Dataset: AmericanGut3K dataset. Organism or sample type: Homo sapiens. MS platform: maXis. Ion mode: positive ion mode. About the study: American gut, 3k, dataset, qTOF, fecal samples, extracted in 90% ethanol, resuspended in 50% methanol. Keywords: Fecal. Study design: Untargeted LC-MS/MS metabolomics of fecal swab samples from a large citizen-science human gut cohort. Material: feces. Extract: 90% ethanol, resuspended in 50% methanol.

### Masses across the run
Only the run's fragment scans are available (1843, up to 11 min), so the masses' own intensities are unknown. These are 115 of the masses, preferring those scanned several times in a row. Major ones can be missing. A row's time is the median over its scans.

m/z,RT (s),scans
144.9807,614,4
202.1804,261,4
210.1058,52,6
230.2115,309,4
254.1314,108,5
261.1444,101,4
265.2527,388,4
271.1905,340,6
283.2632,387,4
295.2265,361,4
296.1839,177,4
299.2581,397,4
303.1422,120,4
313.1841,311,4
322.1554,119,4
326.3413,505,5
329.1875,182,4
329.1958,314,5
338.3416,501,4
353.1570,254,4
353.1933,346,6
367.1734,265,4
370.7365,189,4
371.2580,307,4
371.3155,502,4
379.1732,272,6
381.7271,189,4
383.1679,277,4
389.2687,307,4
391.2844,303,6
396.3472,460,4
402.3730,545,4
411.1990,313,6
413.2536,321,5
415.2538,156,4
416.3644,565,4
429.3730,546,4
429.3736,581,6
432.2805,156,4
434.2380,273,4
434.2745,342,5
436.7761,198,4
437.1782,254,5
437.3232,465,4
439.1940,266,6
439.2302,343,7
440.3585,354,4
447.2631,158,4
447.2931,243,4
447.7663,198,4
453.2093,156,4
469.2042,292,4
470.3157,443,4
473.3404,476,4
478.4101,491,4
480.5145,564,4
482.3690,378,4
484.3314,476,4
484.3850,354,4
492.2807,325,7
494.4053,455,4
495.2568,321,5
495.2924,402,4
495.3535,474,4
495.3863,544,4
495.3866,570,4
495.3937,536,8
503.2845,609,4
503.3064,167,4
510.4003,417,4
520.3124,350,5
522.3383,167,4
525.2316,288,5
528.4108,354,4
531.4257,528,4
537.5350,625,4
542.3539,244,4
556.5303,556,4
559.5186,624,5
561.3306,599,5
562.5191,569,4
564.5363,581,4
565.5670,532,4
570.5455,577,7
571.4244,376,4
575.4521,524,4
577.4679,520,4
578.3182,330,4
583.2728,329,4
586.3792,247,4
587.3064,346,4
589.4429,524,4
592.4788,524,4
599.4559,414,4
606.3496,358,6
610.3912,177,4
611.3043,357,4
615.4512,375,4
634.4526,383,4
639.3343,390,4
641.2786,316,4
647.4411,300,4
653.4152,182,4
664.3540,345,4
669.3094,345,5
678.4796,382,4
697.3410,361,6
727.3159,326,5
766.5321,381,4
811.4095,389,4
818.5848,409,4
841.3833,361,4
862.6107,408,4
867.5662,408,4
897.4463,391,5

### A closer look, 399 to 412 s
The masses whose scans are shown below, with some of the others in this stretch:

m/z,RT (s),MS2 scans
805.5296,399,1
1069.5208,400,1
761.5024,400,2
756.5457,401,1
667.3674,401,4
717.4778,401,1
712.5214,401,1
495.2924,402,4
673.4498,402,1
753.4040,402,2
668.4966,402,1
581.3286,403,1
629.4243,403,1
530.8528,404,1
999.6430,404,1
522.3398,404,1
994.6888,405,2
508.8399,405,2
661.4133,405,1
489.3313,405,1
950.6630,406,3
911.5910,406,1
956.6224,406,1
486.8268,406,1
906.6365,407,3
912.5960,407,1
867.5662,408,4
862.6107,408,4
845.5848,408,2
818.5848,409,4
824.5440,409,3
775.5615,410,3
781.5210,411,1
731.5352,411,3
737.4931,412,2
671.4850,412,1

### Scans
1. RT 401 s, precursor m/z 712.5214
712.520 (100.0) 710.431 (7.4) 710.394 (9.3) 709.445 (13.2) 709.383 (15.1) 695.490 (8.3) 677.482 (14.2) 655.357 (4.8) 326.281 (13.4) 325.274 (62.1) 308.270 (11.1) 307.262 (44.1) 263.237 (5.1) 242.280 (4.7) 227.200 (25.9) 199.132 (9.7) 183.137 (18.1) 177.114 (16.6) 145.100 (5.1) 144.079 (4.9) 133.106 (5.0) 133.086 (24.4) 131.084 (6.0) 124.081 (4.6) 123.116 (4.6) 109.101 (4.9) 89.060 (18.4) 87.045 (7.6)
Best ion formula, uncertain: C36H74NO12+. Estimated probability 0.74.
Peak formulas, by exact mass:
- 87.045 C4H7O2+
- 89.060 C4H9O2+
- 109.101 C8H13+
- 123.116 C9H15+
- 145.100 C11H13+
- 183.137 C11H19O2+
- 199.132 C11H19O3+
- 227.200 C14H27O2+
- 263.237 C18H31O+
- 307.262 C20H35O2+
- 325.274 C20H37O3+
- 677.482 C36H69O11+ loss of H2O + NH3
- 695.490 C36H71O12+ loss of NH3
- 712.520 C36H74NO12+ precursor

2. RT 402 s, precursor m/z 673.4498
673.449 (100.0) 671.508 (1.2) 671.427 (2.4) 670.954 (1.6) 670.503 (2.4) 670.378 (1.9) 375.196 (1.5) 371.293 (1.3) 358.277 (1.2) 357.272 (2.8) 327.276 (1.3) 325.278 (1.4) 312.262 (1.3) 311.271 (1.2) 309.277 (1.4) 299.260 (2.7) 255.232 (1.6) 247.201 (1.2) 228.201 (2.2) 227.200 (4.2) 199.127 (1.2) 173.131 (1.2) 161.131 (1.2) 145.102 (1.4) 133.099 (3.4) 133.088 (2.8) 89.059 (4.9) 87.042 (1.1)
Best ion formula, uncertain: C36H65O11+. This scan alone may not settle the call.

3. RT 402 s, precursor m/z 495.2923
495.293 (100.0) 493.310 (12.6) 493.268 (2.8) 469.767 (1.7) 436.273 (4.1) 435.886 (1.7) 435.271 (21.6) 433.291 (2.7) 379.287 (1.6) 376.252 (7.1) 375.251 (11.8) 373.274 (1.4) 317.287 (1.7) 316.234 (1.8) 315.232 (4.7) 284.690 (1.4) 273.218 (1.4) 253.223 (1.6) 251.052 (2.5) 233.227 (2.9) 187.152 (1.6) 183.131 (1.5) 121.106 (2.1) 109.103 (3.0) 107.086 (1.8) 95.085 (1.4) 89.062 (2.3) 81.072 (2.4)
Best ion formula, uncertain: C25H44NaO8+. Estimated probability 0.77.
Peak formulas, by exact mass:
- 95.085 C7H11+
- 107.086 C8H11+
- 233.227 C17H29+
- 251.052 C10H12NaO6+
- 273.218 C17H30NaO+
- 373.274 C24H37O3+
- 433.291 C24H42NaO5+ loss of CH2O3
- 435.271 C23H40NaO6+ loss of C2H4O2
- 495.293 C25H44NaO8+ precursor

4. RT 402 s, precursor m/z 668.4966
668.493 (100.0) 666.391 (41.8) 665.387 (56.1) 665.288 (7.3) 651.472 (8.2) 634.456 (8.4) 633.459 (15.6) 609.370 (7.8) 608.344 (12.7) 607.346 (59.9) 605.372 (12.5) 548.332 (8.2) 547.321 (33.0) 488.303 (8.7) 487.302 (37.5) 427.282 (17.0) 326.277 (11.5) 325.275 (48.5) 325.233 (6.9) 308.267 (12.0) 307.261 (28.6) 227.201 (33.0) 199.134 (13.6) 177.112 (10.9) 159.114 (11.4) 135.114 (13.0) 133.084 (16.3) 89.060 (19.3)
Best ion formula, uncertain: C34H70NO11+. The call may need more than this one scan.

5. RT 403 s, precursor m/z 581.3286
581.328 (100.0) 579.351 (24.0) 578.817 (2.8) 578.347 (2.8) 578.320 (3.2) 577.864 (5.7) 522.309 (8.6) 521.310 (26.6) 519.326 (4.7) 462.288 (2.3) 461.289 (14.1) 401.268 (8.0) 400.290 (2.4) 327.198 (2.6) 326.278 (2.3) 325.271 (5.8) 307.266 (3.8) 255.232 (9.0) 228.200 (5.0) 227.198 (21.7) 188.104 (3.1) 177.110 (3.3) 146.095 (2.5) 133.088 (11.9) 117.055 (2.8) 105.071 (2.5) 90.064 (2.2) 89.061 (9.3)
Best ion formula, uncertain: C31H49O10+. This scan alone may not settle the call.

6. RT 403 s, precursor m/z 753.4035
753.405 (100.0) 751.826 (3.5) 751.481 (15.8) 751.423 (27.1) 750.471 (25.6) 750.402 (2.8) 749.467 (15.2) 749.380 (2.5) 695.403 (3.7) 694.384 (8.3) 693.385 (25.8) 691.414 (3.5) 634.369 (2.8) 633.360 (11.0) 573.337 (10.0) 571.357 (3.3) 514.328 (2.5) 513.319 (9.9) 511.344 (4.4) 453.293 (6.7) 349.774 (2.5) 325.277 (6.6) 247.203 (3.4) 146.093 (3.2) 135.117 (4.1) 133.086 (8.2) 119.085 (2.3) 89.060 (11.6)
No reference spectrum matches. Formula: undetermined. Precursor loses C6H12O6 to 573.337. By mass alone: 135.117 C10H15+, 119.085 C9H11+, 89.060 C4H9O2+.

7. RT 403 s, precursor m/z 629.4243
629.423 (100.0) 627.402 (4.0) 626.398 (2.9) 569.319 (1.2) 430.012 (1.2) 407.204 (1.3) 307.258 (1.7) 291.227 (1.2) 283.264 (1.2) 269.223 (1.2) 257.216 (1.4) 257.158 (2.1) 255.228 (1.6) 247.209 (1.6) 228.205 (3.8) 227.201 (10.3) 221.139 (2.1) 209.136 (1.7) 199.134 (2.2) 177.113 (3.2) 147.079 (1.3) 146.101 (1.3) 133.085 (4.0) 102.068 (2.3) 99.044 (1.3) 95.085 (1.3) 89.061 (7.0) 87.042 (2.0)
Best ion formula, uncertain: C34H61O10+. This scan alone may not settle the call.

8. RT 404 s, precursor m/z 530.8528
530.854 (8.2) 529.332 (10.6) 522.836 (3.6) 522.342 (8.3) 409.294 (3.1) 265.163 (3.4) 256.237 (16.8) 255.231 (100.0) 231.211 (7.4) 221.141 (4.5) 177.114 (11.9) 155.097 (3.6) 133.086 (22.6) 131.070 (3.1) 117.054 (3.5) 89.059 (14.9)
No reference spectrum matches. Formula: undetermined. By mass alone: 89.059 C4H9O2+.

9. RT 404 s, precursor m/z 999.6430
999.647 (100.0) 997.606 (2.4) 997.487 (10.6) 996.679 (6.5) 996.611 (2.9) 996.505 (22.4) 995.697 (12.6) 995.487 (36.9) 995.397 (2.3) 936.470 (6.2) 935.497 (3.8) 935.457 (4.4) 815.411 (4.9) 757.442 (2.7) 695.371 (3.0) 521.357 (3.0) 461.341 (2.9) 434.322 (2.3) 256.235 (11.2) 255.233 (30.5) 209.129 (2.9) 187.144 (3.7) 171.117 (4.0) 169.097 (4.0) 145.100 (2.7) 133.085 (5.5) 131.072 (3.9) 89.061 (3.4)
Best ion formula, uncertain: C48H96NaO19+. This ion alone may not settle the call.

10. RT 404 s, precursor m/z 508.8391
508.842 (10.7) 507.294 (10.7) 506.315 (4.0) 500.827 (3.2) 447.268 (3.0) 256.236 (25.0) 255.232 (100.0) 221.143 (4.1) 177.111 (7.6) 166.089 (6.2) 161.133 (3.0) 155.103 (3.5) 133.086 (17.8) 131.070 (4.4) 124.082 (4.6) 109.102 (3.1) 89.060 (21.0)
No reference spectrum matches. Formula: undetermined. By mass alone: 89.060 C4H9O2+.

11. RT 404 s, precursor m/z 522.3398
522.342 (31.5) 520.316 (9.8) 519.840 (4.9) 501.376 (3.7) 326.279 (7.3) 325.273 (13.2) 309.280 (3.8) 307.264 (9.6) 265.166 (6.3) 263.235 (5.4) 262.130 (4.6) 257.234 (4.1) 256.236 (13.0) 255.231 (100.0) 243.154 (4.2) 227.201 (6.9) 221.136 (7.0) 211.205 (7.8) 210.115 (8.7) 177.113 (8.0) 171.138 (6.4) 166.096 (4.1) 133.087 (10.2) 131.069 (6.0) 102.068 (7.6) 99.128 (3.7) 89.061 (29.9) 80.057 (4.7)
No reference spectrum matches. Formula: undetermined. By mass alone: 171.138 C10H19O2+, 89.061 C4H9O2+.

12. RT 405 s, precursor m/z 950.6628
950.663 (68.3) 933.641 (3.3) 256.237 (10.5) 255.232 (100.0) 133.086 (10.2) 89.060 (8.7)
[M+NH4]+ of C46H92O18; probably CCCCCCCCCCCCCC(=O)OCCOCCOCCOCCOCCOCCOCCOCCOCCOCCOCCOCCOCCOCCOCCOCCO or a near isomer. Estimated probability 0.72. Class: Fatty Acyls.
Peak formulas, by exact mass:
- 89.060 C4H9O2+
- 255.232 C16H31O2+
- 950.663 C46H96NO18+ precursor

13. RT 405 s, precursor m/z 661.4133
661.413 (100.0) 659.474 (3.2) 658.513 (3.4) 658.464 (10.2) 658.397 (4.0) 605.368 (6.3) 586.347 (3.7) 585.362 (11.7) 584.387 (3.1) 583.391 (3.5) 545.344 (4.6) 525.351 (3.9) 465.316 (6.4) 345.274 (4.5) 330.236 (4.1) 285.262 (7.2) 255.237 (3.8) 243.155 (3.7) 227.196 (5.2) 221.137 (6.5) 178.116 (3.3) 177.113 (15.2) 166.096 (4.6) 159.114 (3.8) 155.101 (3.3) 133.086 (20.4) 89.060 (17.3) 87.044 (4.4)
Best ion formula, uncertain: C34H61O12+. This scan alone may not settle the call.

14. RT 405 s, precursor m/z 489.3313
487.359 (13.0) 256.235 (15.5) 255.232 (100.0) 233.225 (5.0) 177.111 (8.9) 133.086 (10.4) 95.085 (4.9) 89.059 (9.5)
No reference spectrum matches. Formula: undetermined. By mass alone: 89.059 C4H9O2+.

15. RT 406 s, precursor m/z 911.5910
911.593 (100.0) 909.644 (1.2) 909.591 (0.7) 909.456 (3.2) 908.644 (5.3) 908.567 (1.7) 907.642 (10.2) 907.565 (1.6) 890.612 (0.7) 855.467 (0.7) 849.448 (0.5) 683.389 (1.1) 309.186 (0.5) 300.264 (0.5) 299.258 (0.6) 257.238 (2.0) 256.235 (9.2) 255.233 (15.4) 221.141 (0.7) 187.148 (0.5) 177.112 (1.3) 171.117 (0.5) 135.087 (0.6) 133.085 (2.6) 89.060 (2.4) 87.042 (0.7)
[M+Na]+ of C44H88O17; probably CCCCCCCCCCCCCC(=O)OCCOCCOCCOCCOCCOCCOCCOCCOCCOCCOCCOCCOCCOCCOCCO or a near isomer.

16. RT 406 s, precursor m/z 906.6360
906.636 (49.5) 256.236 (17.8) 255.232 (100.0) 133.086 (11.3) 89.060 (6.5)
Elutes with scan 15, and together they fit one molecule, C44H88O17, as [M+Na]+ there and [M+NH4]+ here. [M+NH4]+ of C44H88O17; probably CCCCCCCCCCCCCC(=O)OCCOCCOCCOCCOCCOCCOCCOCCOCCOCCOCCOCCOCCOCCOCCO or a near isomer. Estimated probability 0.78. Class: Fatty Acyls.
Peak formulas, by exact mass:
- 89.060 C4H9O2+
- 255.232 C16H31O2+
- 906.636 C44H92NO17+ precursor

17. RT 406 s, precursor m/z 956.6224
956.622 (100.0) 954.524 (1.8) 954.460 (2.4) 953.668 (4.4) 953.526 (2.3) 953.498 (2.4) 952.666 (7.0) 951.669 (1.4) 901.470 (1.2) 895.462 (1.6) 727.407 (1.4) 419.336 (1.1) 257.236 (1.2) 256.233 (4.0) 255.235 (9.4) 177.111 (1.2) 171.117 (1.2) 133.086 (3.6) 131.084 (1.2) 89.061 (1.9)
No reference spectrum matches. Formula: undetermined. By mass alone: 171.117 C13H15+.

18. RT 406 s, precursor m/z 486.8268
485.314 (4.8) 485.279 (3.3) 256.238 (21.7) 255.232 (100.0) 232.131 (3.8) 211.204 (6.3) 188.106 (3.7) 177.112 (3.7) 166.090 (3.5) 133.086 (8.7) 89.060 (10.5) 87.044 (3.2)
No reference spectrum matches. Formula: undetermined. By mass alone: 89.060 C4H9O2+.

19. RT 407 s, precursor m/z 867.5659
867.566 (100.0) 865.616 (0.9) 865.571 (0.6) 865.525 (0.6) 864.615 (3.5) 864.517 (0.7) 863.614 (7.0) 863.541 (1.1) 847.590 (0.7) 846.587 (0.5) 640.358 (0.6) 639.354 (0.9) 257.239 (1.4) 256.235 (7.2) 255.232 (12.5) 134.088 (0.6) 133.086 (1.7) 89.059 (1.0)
Best ion formula, uncertain: C42H84NaO16+. This ion alone may not settle the call.

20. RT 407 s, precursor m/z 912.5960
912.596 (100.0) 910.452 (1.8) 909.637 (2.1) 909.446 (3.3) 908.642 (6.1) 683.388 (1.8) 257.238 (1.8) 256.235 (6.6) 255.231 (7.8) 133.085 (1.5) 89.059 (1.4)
Best ion formula, uncertain: C49H87NO12P+. This scan alone may not settle the call.

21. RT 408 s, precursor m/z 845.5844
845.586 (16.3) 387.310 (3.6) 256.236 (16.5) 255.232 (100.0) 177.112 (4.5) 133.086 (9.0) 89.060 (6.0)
[M+H]+ of C42H84O16; a weak lead is CCCCCCCCCCCCCC(=O)OCCOCCOCCOCCOCCOCCOCCOCCOCCOCCOCCOCCOCCOCCO or something close to it. Estimated probability 0.62.
Peak formulas, by exact mass:
- 89.060 C4H9O2+
- 255.232 C16H31O2+
- 845.586 C42H85O16+ precursor

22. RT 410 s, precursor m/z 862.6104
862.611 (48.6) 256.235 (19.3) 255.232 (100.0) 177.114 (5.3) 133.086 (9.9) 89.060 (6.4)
Comes out with scan 21, and together they fit one molecule, C42H84O16, as [M+H]+ there and [M+NH4]+ here. [M+NH4]+ of C42H84O16; probably CCCCCCCCCCCCCC(=O)OCCOCCOCCOCCOCCOCCOCCOCCOCCOCCOCCOCCOCCOCCO or a near isomer. Estimated probability 0.78. Class: Fatty Acyls.
Peak formulas, by exact mass:
- 89.060 C4H9O2+
- 255.232 C16H31O2+
- 862.611 C42H88NO16+ precursor

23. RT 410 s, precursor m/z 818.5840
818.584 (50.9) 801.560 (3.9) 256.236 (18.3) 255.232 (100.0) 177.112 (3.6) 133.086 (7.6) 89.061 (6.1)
[M+NH4]+ of C40H80O15; probably CCCCCCCCCCCCCC(=O)OCCOCCOCCOCCOCCOCCOCCOCCOCCOCCOCCOCCOCCO or a near isomer. Estimated probability 0.78. Class: Fatty Acyls.
Peak formulas, by exact mass:
- 89.061 C4H9O2+
- 255.232 C16H31O2+
- 818.584 C40H84NO15+ precursor

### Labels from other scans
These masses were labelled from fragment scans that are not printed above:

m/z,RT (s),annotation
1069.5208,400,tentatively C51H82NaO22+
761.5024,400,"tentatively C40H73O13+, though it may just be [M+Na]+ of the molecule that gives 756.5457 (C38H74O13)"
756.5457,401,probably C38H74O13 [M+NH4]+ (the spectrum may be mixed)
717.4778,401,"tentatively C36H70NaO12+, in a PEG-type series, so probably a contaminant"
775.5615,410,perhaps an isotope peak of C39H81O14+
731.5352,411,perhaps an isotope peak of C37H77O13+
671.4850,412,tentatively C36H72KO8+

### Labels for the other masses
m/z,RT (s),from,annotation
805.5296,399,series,"likely an ethoxylated polymer, in a series with steps of C2H4O"
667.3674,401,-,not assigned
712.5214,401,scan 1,tentatively C36H74NO12+
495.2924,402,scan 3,tentatively C25H44NaO8+
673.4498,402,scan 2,"tentatively C36H65O11+, in a PEG-type series, so probably a contaminant"
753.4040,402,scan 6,not assigned
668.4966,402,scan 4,tentatively C34H70NO11+
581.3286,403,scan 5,tentatively C31H49O10+
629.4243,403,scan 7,"tentatively C34H61O10+, in a PEG-type series, so probably a contaminant"
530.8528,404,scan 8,not assigned
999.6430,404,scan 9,tentatively C48H96NaO19+
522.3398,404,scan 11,not assigned
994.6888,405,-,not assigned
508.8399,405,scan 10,not assigned
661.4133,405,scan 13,tentatively C34H61O12+
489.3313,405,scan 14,not assigned
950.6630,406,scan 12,"likely CCCCCCCCCCCCCC(=O)OCCOCCOCCOCCOCCOCCOCCOCCOCCOCCOCCOCCOCCOCCOCCOCCO or an isomer, C46H92O18 [M+NH4]+, usually a lab contaminant"
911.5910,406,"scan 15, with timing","probably [M+Na]+ of the molecule that gives 906.6365 (C44H88O17), usually a lab contaminant"
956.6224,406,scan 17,not assigned
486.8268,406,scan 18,not assigned
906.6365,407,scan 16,"likely CCCCCCCCCCCCCC(=O)OCCOCCOCCOCCOCCOCCOCCOCCOCCOCCOCCOCCOCCOCCOCCO or an isomer, C44H88O17 [M+NH4]+, usually a lab contaminant"
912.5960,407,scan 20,tentatively C49H87NO12P+
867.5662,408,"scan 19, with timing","probably [M+Na]+ of the molecule that gives 862.6107 (C42H84O16), usually a lab contaminant"
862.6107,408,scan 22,"likely CCCCCCCCCCCCCC(=O)OCCOCCOCCOCCOCCOCCOCCOCCOCCOCCOCCOCCOCCOCCO or an isomer, C42H84O16 [M+NH4]+, usually a lab contaminant"
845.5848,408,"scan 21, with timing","probably [M+H]+ of the molecule that gives 862.6107 (C42H84O16), usually a lab contaminant"
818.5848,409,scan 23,"likely CCCCCCCCCCCCCC(=O)OCCOCCOCCOCCOCCOCCOCCOCCOCCOCCOCCOCCOCCO or an isomer, C40H80O15 [M+NH4]+, usually a lab contaminant"
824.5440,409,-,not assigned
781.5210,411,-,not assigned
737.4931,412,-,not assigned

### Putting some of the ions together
- At 407 s, 2 masses probably come from one molecule, likely CCCCCCCCCCCCCC(=O)OCCOCCOCCOCCOCCOCCOCCOCCOCCOCCOCCOCCOCCOCCOCCO or an isomer (C44H88O17), usually a lab contaminant: 906.6365 [M+NH4]+ and 911.5910 [M+Na]+.
- At 408 s, 3 masses probably come from one molecule, likely CCCCCCCCCCCCCC(=O)OCCOCCOCCOCCOCCOCCOCCOCCOCCOCCOCCOCCOCCOCCO or an isomer (C42H84O16), usually a lab contaminant: 862.6107 [M+NH4]+, 845.5848 [M+H]+ and 867.5662 [M+Na]+.